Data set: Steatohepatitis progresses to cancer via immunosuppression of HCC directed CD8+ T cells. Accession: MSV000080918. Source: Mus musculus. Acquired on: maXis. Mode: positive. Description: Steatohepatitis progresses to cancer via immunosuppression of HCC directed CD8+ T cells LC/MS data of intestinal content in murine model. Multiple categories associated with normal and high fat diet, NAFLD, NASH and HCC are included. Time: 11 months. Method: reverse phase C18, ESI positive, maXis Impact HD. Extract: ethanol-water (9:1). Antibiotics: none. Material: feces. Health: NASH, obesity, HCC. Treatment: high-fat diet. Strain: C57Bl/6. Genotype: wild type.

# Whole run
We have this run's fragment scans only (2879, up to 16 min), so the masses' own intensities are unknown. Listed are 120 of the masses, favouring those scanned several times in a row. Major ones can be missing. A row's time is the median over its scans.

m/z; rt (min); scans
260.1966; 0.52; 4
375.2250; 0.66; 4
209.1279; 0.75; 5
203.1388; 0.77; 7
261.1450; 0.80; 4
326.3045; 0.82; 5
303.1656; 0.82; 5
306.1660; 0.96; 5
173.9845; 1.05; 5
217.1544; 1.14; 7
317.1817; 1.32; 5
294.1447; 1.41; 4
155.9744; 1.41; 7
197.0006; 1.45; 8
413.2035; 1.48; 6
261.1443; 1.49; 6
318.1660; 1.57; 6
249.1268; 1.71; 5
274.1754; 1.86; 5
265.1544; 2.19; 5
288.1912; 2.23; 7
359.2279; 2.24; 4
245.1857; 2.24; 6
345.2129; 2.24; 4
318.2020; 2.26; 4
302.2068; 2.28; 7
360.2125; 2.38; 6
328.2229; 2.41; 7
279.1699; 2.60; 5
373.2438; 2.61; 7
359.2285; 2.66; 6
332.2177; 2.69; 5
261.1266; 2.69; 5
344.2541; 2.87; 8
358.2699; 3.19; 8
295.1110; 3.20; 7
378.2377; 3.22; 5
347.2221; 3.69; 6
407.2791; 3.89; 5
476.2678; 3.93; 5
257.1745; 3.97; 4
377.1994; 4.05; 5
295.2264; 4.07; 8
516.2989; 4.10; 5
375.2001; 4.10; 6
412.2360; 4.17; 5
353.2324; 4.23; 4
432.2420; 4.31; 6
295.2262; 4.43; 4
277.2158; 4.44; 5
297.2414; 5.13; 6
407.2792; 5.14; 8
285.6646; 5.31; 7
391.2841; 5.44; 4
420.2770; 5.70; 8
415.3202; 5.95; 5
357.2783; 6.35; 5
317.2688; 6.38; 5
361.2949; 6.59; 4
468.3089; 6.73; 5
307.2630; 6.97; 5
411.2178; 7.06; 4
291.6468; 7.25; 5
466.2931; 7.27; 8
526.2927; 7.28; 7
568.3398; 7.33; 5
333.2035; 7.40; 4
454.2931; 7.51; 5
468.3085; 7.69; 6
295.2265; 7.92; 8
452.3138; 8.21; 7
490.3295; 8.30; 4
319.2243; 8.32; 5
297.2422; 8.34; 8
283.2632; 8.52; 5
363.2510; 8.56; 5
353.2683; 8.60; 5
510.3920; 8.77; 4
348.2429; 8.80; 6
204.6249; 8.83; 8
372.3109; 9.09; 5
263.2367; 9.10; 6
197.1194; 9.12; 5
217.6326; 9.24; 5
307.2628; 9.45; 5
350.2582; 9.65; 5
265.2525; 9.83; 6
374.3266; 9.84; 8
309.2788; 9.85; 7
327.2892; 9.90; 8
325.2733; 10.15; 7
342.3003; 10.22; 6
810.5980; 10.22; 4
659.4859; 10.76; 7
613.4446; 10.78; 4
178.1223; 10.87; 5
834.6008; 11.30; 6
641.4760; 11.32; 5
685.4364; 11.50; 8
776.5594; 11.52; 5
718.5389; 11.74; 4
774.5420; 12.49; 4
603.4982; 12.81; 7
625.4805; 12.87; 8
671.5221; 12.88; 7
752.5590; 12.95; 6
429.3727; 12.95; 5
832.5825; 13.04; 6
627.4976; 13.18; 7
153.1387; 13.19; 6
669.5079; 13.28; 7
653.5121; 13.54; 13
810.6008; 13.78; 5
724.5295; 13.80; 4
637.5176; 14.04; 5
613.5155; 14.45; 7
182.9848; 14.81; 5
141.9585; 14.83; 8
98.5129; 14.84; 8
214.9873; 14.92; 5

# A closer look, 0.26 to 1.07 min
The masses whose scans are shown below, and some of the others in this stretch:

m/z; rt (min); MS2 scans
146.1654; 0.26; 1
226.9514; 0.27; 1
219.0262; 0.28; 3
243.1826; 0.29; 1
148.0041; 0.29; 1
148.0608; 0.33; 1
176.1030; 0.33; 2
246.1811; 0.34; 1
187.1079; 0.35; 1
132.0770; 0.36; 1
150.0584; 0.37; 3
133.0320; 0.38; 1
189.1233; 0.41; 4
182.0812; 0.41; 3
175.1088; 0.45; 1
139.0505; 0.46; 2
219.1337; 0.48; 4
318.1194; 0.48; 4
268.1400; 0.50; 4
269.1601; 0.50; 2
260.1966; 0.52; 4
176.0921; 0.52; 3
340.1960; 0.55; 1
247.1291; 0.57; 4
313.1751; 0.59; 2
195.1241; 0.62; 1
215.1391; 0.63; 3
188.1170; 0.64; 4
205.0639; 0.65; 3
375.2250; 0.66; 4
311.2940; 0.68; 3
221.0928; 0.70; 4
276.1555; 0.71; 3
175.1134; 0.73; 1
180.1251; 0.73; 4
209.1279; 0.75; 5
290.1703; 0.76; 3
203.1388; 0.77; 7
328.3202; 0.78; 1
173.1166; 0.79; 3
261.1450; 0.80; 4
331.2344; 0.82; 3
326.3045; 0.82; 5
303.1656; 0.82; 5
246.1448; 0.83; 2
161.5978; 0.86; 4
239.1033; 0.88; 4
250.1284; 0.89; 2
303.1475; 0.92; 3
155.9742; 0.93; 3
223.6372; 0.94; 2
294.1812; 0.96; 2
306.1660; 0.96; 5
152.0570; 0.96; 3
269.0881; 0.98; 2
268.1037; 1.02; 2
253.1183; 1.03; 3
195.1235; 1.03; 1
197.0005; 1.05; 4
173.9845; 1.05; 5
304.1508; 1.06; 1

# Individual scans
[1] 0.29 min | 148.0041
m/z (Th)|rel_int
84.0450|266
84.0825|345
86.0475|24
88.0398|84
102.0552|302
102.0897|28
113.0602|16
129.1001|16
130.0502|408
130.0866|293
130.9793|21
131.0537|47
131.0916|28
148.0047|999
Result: Best ion formula, uncertain: C2H7NNaO3S+.

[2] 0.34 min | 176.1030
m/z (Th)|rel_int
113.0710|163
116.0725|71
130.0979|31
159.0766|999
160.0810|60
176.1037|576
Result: Assigned ions: 159.0766 C6H11N2O3+, 113.0710 C5H9N2O+. Putatively Citrulline (C6H13N3O3, [M+H]+): NC(=O)NCCCC(N)C(=O)O. Class: Organic acids and derivatives > Carboxylic acids and derivatives.

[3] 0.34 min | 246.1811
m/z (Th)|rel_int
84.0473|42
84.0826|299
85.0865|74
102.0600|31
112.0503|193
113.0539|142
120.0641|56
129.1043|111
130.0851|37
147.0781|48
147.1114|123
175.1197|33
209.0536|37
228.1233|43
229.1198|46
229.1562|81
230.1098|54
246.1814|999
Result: Ion C11H24N3O3+, likely [M+H]+ of C11H23N3O3; structure open.

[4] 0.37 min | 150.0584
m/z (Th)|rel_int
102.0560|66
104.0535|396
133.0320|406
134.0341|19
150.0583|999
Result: Best structure, with high confidence: Methionine, CSCCC(N)C(=O)O (C5H11NO2S, [M+H]+). Estimated probability 0.91. Likely class: Carboxylic acids and derivatives.
Structure candidates for C5H11NO2S [M+H]+, most likely first:
- Methionine, CSCCC(N)C(=O)O (91%)
- something else (9%)

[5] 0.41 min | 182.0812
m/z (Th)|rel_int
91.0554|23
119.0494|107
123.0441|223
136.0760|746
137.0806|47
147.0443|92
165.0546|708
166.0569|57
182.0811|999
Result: Losses: H3N (ammonia) to 165.0546, CH2O2 (formic acid (or H2O + CO)) to 136.0760. Characteristic ions: 136.0760 tyrosine immonium. [M+H]+ of Tyrosine (C9H11NO3); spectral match. C(N)(Cc1ccc(O)cc1)C(=O)O. Class: Organic acids and derivatives / Carboxylic acids and derivatives.

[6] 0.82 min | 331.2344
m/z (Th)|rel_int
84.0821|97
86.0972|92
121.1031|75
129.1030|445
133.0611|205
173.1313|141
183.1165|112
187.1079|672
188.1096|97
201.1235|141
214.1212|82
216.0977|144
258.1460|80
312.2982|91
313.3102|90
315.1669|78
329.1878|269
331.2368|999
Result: Low-mass fragments fit 129.1030 C6H13N2O+, 86.0972 C5H12N+.

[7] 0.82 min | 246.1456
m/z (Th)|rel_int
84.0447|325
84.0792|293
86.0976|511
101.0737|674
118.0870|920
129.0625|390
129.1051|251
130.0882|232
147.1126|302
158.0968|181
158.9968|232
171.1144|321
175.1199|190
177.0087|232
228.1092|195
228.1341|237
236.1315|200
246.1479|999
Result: Precursor loses C2H5NO2 to 171.1144. Low-mass fragments fit 147.1126 C6H15N2O2+, 118.0870 C5H12NO2+, 84.0447 C4H6NO+. Commonly read as 84.0447 (glutamate or glutamine fragment), though other structures fit.

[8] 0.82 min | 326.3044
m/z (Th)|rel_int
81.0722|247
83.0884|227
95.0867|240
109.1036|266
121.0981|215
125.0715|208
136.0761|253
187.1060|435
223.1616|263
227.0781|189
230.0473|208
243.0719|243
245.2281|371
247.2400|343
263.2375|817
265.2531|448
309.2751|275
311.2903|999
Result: Best ion formula, uncertain: C20H40NO2+. Much of the strong signal is not assigned to this ion.

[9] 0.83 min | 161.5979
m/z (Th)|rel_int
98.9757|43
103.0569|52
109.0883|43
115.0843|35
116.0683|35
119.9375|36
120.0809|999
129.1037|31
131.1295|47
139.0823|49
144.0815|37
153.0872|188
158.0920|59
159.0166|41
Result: No annotation.

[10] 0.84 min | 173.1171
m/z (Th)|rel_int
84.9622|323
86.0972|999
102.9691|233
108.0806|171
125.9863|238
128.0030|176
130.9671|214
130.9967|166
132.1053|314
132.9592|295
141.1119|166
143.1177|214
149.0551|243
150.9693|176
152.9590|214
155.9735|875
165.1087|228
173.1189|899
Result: Low-mass fragments fit 108.0806 C7H10N+.

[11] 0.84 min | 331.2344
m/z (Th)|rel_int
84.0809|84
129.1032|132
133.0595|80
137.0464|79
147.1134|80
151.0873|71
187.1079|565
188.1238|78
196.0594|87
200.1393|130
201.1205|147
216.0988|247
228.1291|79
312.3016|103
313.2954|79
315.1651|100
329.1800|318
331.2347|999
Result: Best ion formula, uncertain: C15H31N4O4+. The call may need more than this one scan.

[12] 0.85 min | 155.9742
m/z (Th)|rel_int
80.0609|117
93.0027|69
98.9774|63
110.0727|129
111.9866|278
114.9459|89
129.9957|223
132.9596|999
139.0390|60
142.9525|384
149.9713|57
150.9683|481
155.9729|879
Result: Reads as inorganic or metal-containing ion. Estimated probability 0.80.

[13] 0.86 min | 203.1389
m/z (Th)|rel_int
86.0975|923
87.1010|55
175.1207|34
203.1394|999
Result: Ion C9H19N2O3+, likely [M+H]+ of C9H18N2O3; structure open. Estimated probability 0.93. Likely class: Carboxylic acids and derivatives. A better scan would help confirm this.
Structure candidates for C9H18N2O3 [M+H]+, most likely first:
- Ala-Ile, CCC(C)C(NC(=O)C(C)N)C(=O)O (22%)
- Ala-Leu, CC(C)CC(NC(=O)C(C)N)C(=O)O (4%)
- something else (74%)

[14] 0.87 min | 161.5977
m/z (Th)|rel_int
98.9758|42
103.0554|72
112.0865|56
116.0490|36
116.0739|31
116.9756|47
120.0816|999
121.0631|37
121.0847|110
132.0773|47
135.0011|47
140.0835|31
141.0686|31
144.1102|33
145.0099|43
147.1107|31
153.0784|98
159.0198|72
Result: Unknown.

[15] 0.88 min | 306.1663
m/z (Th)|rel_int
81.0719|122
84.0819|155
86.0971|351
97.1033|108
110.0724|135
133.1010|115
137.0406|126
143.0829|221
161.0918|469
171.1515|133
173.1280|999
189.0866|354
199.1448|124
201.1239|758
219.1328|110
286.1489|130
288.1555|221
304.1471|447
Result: Best ion formula, uncertain: C12H24N3O6+. Estimated probability 0.59.
Structure candidates for C12H23N3O6 [M+H]+, most likely first:
- Thr-Val-Ser, CC(C)C(NC(=O)C(N)C(C)O)C(=O)NC(CO)C(=O)O (14%)
- Ser-Leu-Ser, CC(C)CC(NC(=O)C(N)CO)C(=O)NC(CO)C(=O)O (8%)
- Leu-Ser-Ser, CC(C)CC(N)C(=O)NC(CO)C(=O)NC(CO)C(=O)O (6%)
- Ser-Ile-Ser, CCC(C)C(NC(=O)C(N)CO)C(=O)NC(CO)C(=O)O (6%)
- Ile-Ser-Ser, CCC(C)C(N)C(=O)NC(CO)C(=O)NC(CO)C(=O)O (3%)
- something else (63%)

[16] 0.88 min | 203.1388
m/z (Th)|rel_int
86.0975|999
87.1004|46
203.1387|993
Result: Ion C9H19N2O3+, likely [M+H]+ of C9H18N2O3; structure open. Estimated probability 0.93. Likely class: Carboxylic acids and derivatives. A better scan would help confirm this.
Structure candidates for C9H18N2O3 [M+H]+, most likely first:
- Ala-Ile, CCC(C)C(NC(=O)C(C)N)C(=O)O (22%)
- Ala-Leu, CC(C)CC(NC(=O)C(C)N)C(=O)O (4%)
- something else (74%)

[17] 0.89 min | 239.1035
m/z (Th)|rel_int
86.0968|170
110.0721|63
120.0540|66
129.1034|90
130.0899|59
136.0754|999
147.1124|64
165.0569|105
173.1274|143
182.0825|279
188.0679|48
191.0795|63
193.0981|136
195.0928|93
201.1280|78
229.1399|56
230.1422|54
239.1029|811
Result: [M+H]+ of C11H14N2O4; a weak lead is Gly-Tyr, NCC(=O)NC(Cc1ccc(O)cc1)C(=O)O or something close to it. Estimated probability 0.58. Likely class: Carboxylic acids and derivatives.

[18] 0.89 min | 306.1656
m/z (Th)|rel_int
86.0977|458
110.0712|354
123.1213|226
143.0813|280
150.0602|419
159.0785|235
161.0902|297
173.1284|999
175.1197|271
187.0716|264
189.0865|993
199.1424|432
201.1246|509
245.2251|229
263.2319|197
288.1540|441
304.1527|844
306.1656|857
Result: Best ion formula, uncertain: C12H24N3O6+. A better scan would help confirm this.

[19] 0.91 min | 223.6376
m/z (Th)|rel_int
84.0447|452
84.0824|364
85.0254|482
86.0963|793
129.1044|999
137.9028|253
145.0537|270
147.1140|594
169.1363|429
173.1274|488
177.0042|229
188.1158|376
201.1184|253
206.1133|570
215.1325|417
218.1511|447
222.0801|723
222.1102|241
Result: Unknown.

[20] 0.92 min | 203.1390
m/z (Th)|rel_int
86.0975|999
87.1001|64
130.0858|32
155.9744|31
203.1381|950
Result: Ion C9H19N2O3+, likely [M+H]+ of C9H18N2O3; structure open. A better scan would help confirm this. Estimated probability 0.91.

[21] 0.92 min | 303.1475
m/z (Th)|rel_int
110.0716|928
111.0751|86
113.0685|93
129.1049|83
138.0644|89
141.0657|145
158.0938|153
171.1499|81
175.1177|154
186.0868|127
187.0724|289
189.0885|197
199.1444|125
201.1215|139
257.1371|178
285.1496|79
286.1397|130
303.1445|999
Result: Low-mass fragments fit 171.1499 C9H19N2O+, 141.0657 C6H9N2O2+.

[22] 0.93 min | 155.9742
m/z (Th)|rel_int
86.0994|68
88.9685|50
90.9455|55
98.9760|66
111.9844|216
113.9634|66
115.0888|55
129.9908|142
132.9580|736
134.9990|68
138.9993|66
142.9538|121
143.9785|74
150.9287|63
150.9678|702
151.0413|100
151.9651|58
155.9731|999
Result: Reads as inorganic or metal-containing ion. Estimated probability 0.80.

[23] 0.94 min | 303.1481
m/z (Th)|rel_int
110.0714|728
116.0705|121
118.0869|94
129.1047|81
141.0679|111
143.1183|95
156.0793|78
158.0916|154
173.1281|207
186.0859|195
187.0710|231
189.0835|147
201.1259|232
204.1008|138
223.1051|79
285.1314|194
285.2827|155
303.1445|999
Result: Low-mass fragments fit 143.1183 C7H15N2O+, 118.0869 C5H12NO2+, 116.0705 C5H10NO2+, 110.0714 C5H8N3+. Commonly read as 110.0714 (histidine immonium), though other structures fit.

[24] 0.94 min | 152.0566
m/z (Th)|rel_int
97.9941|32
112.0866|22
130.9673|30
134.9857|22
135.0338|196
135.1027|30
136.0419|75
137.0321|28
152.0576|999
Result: Best ion formula, uncertain: C5H6N5O+.

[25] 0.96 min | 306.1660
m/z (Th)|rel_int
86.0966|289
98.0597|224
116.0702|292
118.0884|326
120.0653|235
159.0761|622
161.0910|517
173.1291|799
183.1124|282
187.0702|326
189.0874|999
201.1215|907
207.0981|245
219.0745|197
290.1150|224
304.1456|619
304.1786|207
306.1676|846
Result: Assigned product ions: 189.0874 C7H13N2O4+, 173.1291 C8H17N2O2+, 159.0761 C6H11N2O3+. Best ion formula, uncertain: C12H24N3O6+. Estimated probability 0.70.
Structure candidates for C12H23N3O6 [M+H]+, most likely first:
- Ser-Leu-Ser, CC(C)CC(NC(=O)C(N)CO)C(=O)NC(CO)C(=O)O (12%)
- Thr-Val-Ser, CC(C)C(NC(=O)C(N)C(C)O)C(=O)NC(CO)C(=O)O (10%)
- Val-Thr-Ser, CC(C)C(N)C(=O)NC(C(=O)NC(CO)C(=O)O)C(C)O (6%)
- Ser-Ile-Ser, CCC(C)C(NC(=O)C(N)CO)C(=O)NC(CO)C(=O)O (6%)
- something else (66%)

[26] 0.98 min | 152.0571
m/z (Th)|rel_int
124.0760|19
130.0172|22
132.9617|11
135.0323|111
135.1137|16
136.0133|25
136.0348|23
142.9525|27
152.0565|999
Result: Best ion formula, uncertain: C5H6N5O+.

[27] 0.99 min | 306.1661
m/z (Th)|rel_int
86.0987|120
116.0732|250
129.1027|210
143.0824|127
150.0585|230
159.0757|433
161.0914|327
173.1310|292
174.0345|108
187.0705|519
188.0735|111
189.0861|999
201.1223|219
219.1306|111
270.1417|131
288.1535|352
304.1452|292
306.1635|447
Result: Best ion formula, uncertain: C12H24N3O6+. A better scan would help confirm this.

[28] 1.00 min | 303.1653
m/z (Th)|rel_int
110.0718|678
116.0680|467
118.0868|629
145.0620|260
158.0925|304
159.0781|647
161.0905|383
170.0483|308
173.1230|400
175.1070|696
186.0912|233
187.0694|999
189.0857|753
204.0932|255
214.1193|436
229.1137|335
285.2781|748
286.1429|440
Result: Low-mass fragments fit 158.0925 C6H12N3O2+, 118.0868 C5H12NO2+.

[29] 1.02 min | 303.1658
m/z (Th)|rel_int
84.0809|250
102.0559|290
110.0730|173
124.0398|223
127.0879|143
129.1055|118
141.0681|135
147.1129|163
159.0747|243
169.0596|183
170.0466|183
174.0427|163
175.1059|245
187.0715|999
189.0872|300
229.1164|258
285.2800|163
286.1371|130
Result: Low-mass fragments fit 147.1129 C6H15N2O2+, 124.0398 C6H6NO2+, 84.0809 C5H10N+. Commonly read as 84.0809 (lysine or pipecolate immonium), though other structures fit.

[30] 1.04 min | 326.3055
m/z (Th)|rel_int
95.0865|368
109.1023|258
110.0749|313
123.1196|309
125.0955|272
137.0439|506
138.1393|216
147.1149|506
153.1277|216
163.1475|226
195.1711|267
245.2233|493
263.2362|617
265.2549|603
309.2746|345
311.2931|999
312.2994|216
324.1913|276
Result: The ion is C20H40NO2+.

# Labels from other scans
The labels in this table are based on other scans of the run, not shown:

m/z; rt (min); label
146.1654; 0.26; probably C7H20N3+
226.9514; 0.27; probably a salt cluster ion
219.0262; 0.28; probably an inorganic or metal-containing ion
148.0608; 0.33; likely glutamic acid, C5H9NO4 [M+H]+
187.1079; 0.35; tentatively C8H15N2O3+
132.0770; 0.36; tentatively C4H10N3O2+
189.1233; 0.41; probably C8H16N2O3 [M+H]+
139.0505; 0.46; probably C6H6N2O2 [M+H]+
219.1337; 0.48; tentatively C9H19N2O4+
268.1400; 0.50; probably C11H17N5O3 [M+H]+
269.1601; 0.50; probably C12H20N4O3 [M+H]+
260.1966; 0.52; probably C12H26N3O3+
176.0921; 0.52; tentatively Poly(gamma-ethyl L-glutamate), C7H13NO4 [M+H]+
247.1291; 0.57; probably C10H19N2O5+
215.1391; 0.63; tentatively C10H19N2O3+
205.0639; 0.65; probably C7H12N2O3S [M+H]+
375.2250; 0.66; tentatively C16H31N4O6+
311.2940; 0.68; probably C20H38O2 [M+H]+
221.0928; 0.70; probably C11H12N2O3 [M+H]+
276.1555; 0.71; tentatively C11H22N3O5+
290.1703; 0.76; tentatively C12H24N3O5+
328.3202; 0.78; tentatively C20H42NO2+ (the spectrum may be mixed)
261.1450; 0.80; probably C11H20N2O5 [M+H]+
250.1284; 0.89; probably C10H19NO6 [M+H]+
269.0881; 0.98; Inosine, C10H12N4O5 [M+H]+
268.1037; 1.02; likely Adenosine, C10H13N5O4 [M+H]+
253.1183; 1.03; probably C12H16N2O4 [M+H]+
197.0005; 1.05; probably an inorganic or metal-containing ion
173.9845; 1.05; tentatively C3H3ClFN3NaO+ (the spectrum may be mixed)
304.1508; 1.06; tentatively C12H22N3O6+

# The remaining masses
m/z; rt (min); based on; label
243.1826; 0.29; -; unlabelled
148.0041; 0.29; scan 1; tentatively C2H7NNaO3S+
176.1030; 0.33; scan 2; putatively Citrulline, C6H13N3O3 [M+H]+
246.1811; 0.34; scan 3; probably C11H23N3O3 [M+H]+
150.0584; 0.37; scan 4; Methionine, C5H11NO2S [M+H]+
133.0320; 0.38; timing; probably [M+H-NH3]+ of the molecule that gives 150.0584 (Methionine)
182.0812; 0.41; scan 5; putatively Tyrosine, C9H11NO3 [M+H]+
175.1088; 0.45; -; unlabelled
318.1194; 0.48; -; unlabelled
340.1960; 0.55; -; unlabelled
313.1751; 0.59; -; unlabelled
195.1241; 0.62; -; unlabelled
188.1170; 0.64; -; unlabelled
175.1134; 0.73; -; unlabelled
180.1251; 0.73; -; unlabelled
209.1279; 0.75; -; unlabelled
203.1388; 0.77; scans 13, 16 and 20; probably C9H18N2O3 [M+H]+
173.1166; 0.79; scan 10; unlabelled
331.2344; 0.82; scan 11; tentatively C15H31N4O4+
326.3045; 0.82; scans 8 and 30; tentatively C20H40NO2+ (the spectrum may be mixed)
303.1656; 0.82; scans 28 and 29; unlabelled
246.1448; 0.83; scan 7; unlabelled
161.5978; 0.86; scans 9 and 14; unlabelled
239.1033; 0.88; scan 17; tentatively Gly-Tyr or an isomer, C11H14N2O4 [M+H]+
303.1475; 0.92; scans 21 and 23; unlabelled
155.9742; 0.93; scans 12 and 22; probably an inorganic or metal-containing ion
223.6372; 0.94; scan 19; unlabelled
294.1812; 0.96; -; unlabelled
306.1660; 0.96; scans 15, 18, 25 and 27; tentatively C12H24N3O6+
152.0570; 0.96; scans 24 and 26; tentatively C5H6N5O+
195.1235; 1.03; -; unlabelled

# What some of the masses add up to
- At 0.37 min, 2 masses probably come from one molecule, Methionine (C5H11NO2S): 150.0584 [M+H]+ and 133.0320 [M+H-NH3]+.